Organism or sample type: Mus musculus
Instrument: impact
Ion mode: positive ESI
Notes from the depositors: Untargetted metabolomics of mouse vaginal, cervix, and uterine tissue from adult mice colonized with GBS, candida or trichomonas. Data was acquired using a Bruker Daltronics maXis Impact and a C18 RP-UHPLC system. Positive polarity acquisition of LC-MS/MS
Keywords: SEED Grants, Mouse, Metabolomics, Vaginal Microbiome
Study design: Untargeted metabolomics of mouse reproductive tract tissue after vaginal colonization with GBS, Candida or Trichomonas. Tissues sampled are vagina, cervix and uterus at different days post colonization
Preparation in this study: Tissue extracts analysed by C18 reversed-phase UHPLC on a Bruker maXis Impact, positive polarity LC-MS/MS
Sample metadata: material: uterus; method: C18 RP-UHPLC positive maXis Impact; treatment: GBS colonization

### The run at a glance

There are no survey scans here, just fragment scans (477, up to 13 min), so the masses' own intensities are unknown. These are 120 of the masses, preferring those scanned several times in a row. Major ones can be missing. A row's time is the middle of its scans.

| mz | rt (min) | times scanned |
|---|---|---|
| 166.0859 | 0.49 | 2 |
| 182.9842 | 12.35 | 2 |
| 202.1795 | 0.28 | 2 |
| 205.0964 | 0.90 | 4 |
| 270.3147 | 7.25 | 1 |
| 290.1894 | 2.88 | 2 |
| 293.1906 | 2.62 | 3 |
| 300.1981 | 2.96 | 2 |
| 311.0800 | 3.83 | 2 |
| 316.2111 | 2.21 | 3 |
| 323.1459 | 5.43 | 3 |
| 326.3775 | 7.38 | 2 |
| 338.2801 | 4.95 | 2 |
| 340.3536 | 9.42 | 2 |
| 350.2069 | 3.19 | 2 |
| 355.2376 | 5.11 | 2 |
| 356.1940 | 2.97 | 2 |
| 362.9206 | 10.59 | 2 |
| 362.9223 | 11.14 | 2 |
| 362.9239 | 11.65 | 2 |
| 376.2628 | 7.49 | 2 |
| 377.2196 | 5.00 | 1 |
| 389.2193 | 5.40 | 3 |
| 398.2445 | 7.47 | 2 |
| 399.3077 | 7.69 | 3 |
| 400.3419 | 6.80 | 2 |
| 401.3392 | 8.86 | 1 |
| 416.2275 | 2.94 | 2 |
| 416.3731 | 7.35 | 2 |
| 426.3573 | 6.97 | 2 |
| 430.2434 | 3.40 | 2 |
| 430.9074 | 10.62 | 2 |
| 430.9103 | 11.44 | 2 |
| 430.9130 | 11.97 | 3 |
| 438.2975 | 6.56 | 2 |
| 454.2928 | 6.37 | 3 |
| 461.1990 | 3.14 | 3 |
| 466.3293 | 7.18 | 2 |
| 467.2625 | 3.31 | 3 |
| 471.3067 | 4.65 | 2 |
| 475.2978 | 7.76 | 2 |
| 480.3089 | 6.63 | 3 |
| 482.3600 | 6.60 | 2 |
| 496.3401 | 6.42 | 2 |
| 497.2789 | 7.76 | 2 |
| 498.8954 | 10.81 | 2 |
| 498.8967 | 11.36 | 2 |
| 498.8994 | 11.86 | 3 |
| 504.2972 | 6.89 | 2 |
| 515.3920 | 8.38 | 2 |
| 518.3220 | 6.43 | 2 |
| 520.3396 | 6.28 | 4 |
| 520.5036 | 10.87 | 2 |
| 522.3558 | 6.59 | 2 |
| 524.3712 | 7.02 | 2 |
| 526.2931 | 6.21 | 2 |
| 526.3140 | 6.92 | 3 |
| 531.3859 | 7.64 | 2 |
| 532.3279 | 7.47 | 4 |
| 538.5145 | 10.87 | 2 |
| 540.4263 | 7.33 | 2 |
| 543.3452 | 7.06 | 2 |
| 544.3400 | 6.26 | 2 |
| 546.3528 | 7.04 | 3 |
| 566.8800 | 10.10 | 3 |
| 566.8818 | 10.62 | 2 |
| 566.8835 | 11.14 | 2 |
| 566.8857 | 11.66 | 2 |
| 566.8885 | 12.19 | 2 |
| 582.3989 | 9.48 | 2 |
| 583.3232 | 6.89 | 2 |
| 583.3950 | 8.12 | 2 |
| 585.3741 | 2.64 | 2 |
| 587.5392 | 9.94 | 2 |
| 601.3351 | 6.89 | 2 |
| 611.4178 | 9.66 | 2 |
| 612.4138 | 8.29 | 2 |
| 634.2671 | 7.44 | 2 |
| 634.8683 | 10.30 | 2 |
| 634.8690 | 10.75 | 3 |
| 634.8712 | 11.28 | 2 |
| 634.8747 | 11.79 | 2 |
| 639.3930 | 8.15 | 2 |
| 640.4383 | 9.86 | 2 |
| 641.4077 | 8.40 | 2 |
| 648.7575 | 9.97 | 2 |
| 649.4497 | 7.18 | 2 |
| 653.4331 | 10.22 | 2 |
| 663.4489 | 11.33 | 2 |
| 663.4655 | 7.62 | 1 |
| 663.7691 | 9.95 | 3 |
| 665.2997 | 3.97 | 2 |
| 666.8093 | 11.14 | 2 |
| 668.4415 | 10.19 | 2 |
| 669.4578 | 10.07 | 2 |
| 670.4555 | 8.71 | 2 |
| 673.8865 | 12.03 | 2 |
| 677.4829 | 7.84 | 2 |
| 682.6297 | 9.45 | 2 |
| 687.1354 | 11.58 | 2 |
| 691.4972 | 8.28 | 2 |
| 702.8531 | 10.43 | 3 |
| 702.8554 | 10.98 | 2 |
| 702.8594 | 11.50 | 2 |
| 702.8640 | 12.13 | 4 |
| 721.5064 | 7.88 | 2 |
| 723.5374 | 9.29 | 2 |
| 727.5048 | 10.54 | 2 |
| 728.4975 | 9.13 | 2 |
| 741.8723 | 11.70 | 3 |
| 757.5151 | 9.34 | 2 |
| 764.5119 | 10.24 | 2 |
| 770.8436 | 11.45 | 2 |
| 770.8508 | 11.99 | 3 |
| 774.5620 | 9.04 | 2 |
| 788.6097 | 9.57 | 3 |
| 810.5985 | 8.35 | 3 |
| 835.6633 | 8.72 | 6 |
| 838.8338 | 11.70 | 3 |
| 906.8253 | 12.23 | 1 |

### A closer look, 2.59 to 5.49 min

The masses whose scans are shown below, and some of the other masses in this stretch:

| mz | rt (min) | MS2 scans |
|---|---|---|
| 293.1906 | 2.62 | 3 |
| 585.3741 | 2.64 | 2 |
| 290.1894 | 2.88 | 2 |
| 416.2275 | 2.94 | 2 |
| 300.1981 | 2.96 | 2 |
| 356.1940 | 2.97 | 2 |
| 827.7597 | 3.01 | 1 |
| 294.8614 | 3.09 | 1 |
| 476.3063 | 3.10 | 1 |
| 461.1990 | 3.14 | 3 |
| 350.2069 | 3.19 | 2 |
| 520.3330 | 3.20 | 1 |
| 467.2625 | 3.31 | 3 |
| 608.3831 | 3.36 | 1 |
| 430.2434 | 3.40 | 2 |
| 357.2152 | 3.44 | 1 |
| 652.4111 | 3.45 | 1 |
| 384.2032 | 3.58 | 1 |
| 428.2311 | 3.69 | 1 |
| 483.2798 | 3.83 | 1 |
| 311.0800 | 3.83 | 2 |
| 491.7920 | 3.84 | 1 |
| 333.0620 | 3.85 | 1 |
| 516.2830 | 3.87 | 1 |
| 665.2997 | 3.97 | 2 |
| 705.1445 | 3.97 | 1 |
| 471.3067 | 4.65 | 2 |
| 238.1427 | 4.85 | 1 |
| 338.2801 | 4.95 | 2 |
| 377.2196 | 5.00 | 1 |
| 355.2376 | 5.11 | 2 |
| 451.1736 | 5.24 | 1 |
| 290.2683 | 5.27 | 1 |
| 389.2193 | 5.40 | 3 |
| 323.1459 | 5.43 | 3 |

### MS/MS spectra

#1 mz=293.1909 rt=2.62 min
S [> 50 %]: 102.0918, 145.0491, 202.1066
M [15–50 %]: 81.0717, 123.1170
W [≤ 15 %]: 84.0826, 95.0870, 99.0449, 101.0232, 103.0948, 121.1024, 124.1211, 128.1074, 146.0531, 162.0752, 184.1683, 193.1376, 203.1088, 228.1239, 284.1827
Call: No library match. Formula: undetermined. Fragments with one fitting formula: 128.1074 C7H14NO+, 123.1170 C9H15+.

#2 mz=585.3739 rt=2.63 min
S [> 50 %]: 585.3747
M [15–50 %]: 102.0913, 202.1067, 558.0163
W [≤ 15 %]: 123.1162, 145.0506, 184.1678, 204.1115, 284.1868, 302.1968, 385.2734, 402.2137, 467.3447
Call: Likely formula C30H52N2O9 ([M+H]+, ion C30H53N2O9+). Confidence 0.72.
Peaks: 102.0913 C5H12NO+ | 123.1162 C9H15+ | 202.1067 C9H16NO4+ | 284.1868 C15H26NO4+ | 302.1968 C15H28NO5+ | 402.2137 C19H32NO8+ loss of C11H21NO | 585.3747 C30H53N2O9+ precursor

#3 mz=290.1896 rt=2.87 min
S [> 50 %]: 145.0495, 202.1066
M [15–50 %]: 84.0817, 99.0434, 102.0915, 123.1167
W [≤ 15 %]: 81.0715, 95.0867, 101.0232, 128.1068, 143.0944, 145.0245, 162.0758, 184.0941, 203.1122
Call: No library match. Formula: undetermined. Fragments with one fitting formula: 123.1167 C9H15+, 95.0867 C7H11+, 84.0817 C5H10N+.

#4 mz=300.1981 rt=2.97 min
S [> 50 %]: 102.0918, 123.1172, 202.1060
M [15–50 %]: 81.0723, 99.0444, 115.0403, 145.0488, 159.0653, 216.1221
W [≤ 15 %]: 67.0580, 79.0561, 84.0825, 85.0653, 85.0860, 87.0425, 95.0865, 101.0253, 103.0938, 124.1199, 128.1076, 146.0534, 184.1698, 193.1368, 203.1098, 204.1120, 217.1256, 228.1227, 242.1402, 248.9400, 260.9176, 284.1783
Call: Likely magnesium adduct ion: MgC12H31NO4Na+. Confidence 0.56.

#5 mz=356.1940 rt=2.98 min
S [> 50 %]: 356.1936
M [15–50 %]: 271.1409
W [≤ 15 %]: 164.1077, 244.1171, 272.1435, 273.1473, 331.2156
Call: Likely formula C18H27N3O3 ([M+Na]+, ion C18H27N3NaO3+). Another ion of the same compound would help confirm this. Confidence 0.85.
Peaks: 164.1077 C10H14NO+ loss of C8H13N2NaO2 | 271.1409 C14H20N2NaO2+ loss of C4H7NO | 356.1936 C18H27N3NaO3+ precursor

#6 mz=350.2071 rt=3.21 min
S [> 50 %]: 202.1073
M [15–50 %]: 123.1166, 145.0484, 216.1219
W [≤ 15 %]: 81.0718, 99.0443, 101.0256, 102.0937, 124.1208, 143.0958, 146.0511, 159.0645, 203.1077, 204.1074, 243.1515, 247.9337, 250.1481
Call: Likely formula C18H27N3O4 ([M+H]+, ion C18H28N3O4+). A better scan would help confirm this. Confidence 0.74.
Structure candidates for C18H27N3O4 [M+H]+, most likely first: Leu-Ala-Phe, CC(C)CC(N)C(=O)NC(C)C(=O)NC(Cc1ccccc1)C(=O)O 6% | Phe-Ala-Ile, CCC(C)C(NC(=O)C(C)NC(=O)C(N)Cc1ccccc1)C(=O)O 6% | Phe-Ile-Ala, CCC(C)C(NC(=O)C(N)Cc1ccccc1)C(=O)NC(C)C(=O)O 4% | Ala-Phe-Leu, CC(C)CC(NC(=O)C(Cc1ccccc1)NC(=O)C(C)N)C(=O)O 4% | Phe-Leu-Ala, CC(C)CC(NC(=O)C(N)Cc1ccccc1)C(=O)NC(C)C(=O)O 4% | something else 76%
Peaks: 99.0443 C5H7O2+ | 123.1166 C9H15+ | 145.0484 C6H9O4+ | 159.0645 C7H11O4+ loss of C11H17N3 | 202.1073 C9H16NO4+ loss of C9H12N2 | 216.1219 C10H18NO4+ loss of C8H10N2

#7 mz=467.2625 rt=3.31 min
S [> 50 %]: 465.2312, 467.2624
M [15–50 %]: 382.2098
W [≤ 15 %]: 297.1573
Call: Tentative composition C24H36N4NaO4+. A better scan would help confirm this.

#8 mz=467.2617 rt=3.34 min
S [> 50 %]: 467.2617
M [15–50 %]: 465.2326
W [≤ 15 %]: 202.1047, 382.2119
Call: Tentative composition C24H36N4NaO4+. A better scan would help confirm this.

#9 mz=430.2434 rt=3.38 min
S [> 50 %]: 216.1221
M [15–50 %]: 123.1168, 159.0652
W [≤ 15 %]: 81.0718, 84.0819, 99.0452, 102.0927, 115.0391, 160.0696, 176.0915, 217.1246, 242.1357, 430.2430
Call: Likely COC(=O)CCC(=O)OCCN1C(C)(C)CC(OC(=O)CCC(=O)OC)CC1(C)C (C21H35NO8, [M+H]+). Confidence 0.78. Class: Carboxylic acids and derivatives.
Structure candidates for C21H35NO8 [M+H]+, most likely first: COC(=O)CCC(=O)OCCN1C(C)(C)CC(OC(=O)CCC(=O)OC)CC1(C)C 78% | something else 22%
Peaks: 115.0391 C5H7O3+ (*C(=O)CCC(=O)OC) | 123.1168 C9H15+ | 159.0652 C7H11O4+ (*CCOC(=O)CCC(=O)OC) | 176.0915 C7H14NO4+ | 216.1221 C10H18NO4+ | 430.2430 C21H36NO8+ precursor

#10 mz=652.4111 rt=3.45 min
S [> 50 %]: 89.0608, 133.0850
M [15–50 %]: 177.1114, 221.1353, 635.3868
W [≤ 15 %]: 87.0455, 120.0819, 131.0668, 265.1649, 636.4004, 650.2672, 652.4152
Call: Tentative: HO-PEG14-OH (C28H58O15, [M+NH4]+), C(CO)OCCOCCOCCOCCOCCOCCOCCOCCOCCOCCOCCOCCOCCO, or a close isomer.
Peaks: 89.0608 C4H9O2+ | 133.0850 C6H13O3+ | 177.1114 C8H17O4+ | 635.3868 C28H59O15+ loss of NH3 | 652.4152 C28H62NO15+ precursor

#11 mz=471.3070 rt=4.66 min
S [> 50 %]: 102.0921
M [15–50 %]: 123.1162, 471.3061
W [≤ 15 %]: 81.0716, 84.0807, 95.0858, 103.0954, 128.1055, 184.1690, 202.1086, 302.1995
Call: Likely formula C24H42N2O7 ([M+H]+, ion C24H43N2O7+). Confidence 0.80.
Peaks: 84.0807 C5H10N+ | 102.0921 C5H12NO+ | 123.1162 C9H15+ | 128.1055 C7H14NO+ | 184.1690 C11H22NO+ | 471.3061 C24H43N2O7+ precursor

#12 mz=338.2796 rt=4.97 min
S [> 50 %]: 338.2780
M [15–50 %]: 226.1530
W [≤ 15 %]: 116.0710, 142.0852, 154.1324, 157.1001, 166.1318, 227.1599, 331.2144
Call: Tentative composition C19H36N3O2+. Confidence 0.58.
Peaks: 116.0710 C5H10NO2+ | 142.0852 C7H12NO2+ loss of C12H24N2 | 154.1324 C8H16N3+ loss of C11H20O2 | 157.1001 C12H13+ | 226.1530 C11H20N3O2+ loss of C8H16 | 338.2780 C19H36N3O2+ precursor

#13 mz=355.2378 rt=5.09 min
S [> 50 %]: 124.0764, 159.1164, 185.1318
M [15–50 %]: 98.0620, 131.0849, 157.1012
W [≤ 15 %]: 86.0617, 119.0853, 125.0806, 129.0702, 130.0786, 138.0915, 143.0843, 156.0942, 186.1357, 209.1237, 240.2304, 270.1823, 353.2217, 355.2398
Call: Tentative composition C22H31N2O2+. Confidence 0.77.
Peaks: 119.0853 C9H11+ | 124.0764 C7H10NO+ | 129.0702 C10H9+ | 131.0849 C10H11+ | 138.0915 C8H12NO+ | 143.0843 C11H11+ | 157.1012 C12H13+ loss of C10H18N2O2 | 159.1164 C12H15+ loss of C10H16N2O2 | 185.1318 C14H17+ loss of C8H14N2O2 | 355.2398 C22H31N2O2+ precursor

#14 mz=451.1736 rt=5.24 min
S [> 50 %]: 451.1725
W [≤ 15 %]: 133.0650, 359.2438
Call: Composition C24H28NaO7+; not identified further. Another ion of the same compound would help confirm this. Confidence 0.92.
Peaks: 133.0650 C9H9O+ | 451.1725 C24H28NaO7+ precursor

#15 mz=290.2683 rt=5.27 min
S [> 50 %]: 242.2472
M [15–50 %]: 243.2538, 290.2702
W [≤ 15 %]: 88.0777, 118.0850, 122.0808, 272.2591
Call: Likely formula C16H35NO3 ([M+H]+, ion C16H36NO3+). Confidence 0.81. Class: Organonitrogen compounds.
Structure candidates for C16H35NO3 [M+H]+, most likely first: N,N-bis(2-hydroxyethyl)dodecan-1-amine oxide, CCCCCCCCCCCC[N+]([O-])(CCO)CCO 46% | something else 54%
Peaks: 118.0850 C5H12NO2+ loss of C11H24O | 122.0808 C4H12NO3+ loss of C12H24 | 242.2472 C15H32NO+ loss of CH4O2 | 272.2591 C16H34NO2+ loss of H2O | 290.2702 C16H36NO3+ precursor

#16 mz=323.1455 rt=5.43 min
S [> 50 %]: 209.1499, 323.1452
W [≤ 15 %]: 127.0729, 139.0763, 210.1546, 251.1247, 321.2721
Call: Tentative composition C15H24NaO6+. A better scan would help confirm this. Confidence 0.76.
Peaks: 127.0729 C5H12NaO2+ loss of C10H12O4 | 139.0763 C8H11O2+ loss of C7H13NaO4 | 209.1499 C11H22NaO2+ loss of C4H2O4 | 251.1247 C12H20NaO4+ loss of C3H4O2 | 323.1452 C15H24NaO6+ precursor

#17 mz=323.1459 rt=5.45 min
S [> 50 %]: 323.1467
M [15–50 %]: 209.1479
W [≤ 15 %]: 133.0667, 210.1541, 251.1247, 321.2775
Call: Tentative composition C15H24NaO6+. A better scan would help confirm this.

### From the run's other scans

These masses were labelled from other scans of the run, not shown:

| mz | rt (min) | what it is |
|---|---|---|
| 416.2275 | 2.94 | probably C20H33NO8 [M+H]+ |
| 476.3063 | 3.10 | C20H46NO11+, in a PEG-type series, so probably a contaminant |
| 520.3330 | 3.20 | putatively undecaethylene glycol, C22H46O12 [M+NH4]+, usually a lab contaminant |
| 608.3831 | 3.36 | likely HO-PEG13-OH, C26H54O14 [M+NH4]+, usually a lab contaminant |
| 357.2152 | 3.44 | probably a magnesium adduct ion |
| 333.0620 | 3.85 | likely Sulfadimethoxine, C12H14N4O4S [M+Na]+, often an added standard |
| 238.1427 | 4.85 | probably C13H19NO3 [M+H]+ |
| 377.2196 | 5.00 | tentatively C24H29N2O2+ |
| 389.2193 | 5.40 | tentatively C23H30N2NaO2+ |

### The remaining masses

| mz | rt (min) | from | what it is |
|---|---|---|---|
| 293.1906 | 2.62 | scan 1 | no label |
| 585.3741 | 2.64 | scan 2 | probably C30H52N2O9 [M+H]+ |
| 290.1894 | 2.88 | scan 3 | no label |
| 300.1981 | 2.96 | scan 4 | probably a magnesium adduct ion |
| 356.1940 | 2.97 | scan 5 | probably C18H27N3O3 [M+Na]+ |
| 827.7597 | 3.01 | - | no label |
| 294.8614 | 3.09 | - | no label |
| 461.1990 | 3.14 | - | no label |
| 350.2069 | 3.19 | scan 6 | probably C18H27N3O4 [M+H]+ |
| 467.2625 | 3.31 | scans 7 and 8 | tentatively C24H36N4NaO4+ |
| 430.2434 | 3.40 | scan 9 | likely COC(=O)CCC(=O)OCCN1C(C)(C)CC(OC(=O)CCC(=O)OC)CC1(C)C, C21H35NO8 [M+H]+, usually a lab contaminant |
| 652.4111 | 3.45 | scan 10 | tentatively HO-PEG14-OH or an isomer, C28H58O15 [M+NH4]+, usually a lab contaminant |
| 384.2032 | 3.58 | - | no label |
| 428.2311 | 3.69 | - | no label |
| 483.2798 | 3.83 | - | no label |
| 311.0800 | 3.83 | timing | probably [M+H]+ of the molecule that gives 333.0620 (likely Sulfadimethoxine), often an added standard |
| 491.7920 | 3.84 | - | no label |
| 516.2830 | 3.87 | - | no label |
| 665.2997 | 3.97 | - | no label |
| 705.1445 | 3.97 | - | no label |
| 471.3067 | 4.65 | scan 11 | probably C24H42N2O7 [M+H]+ |
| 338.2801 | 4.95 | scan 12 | tentatively C19H36N3O2+ |
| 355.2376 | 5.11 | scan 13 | tentatively C22H31N2O2+ |
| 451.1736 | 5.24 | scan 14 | probably C24H28NaO7+ |
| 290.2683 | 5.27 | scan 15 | probably C16H35NO3 [M+H]+ |
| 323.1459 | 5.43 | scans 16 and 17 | tentatively C15H24NaO6+ |

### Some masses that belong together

- At 3.85 min, 2 masses probably come from one molecule, likely Sulfadimethoxine (C12H14N4O4S), often an added standard: 333.0620 [M+Na]+ and 311.0800 [M+H]+.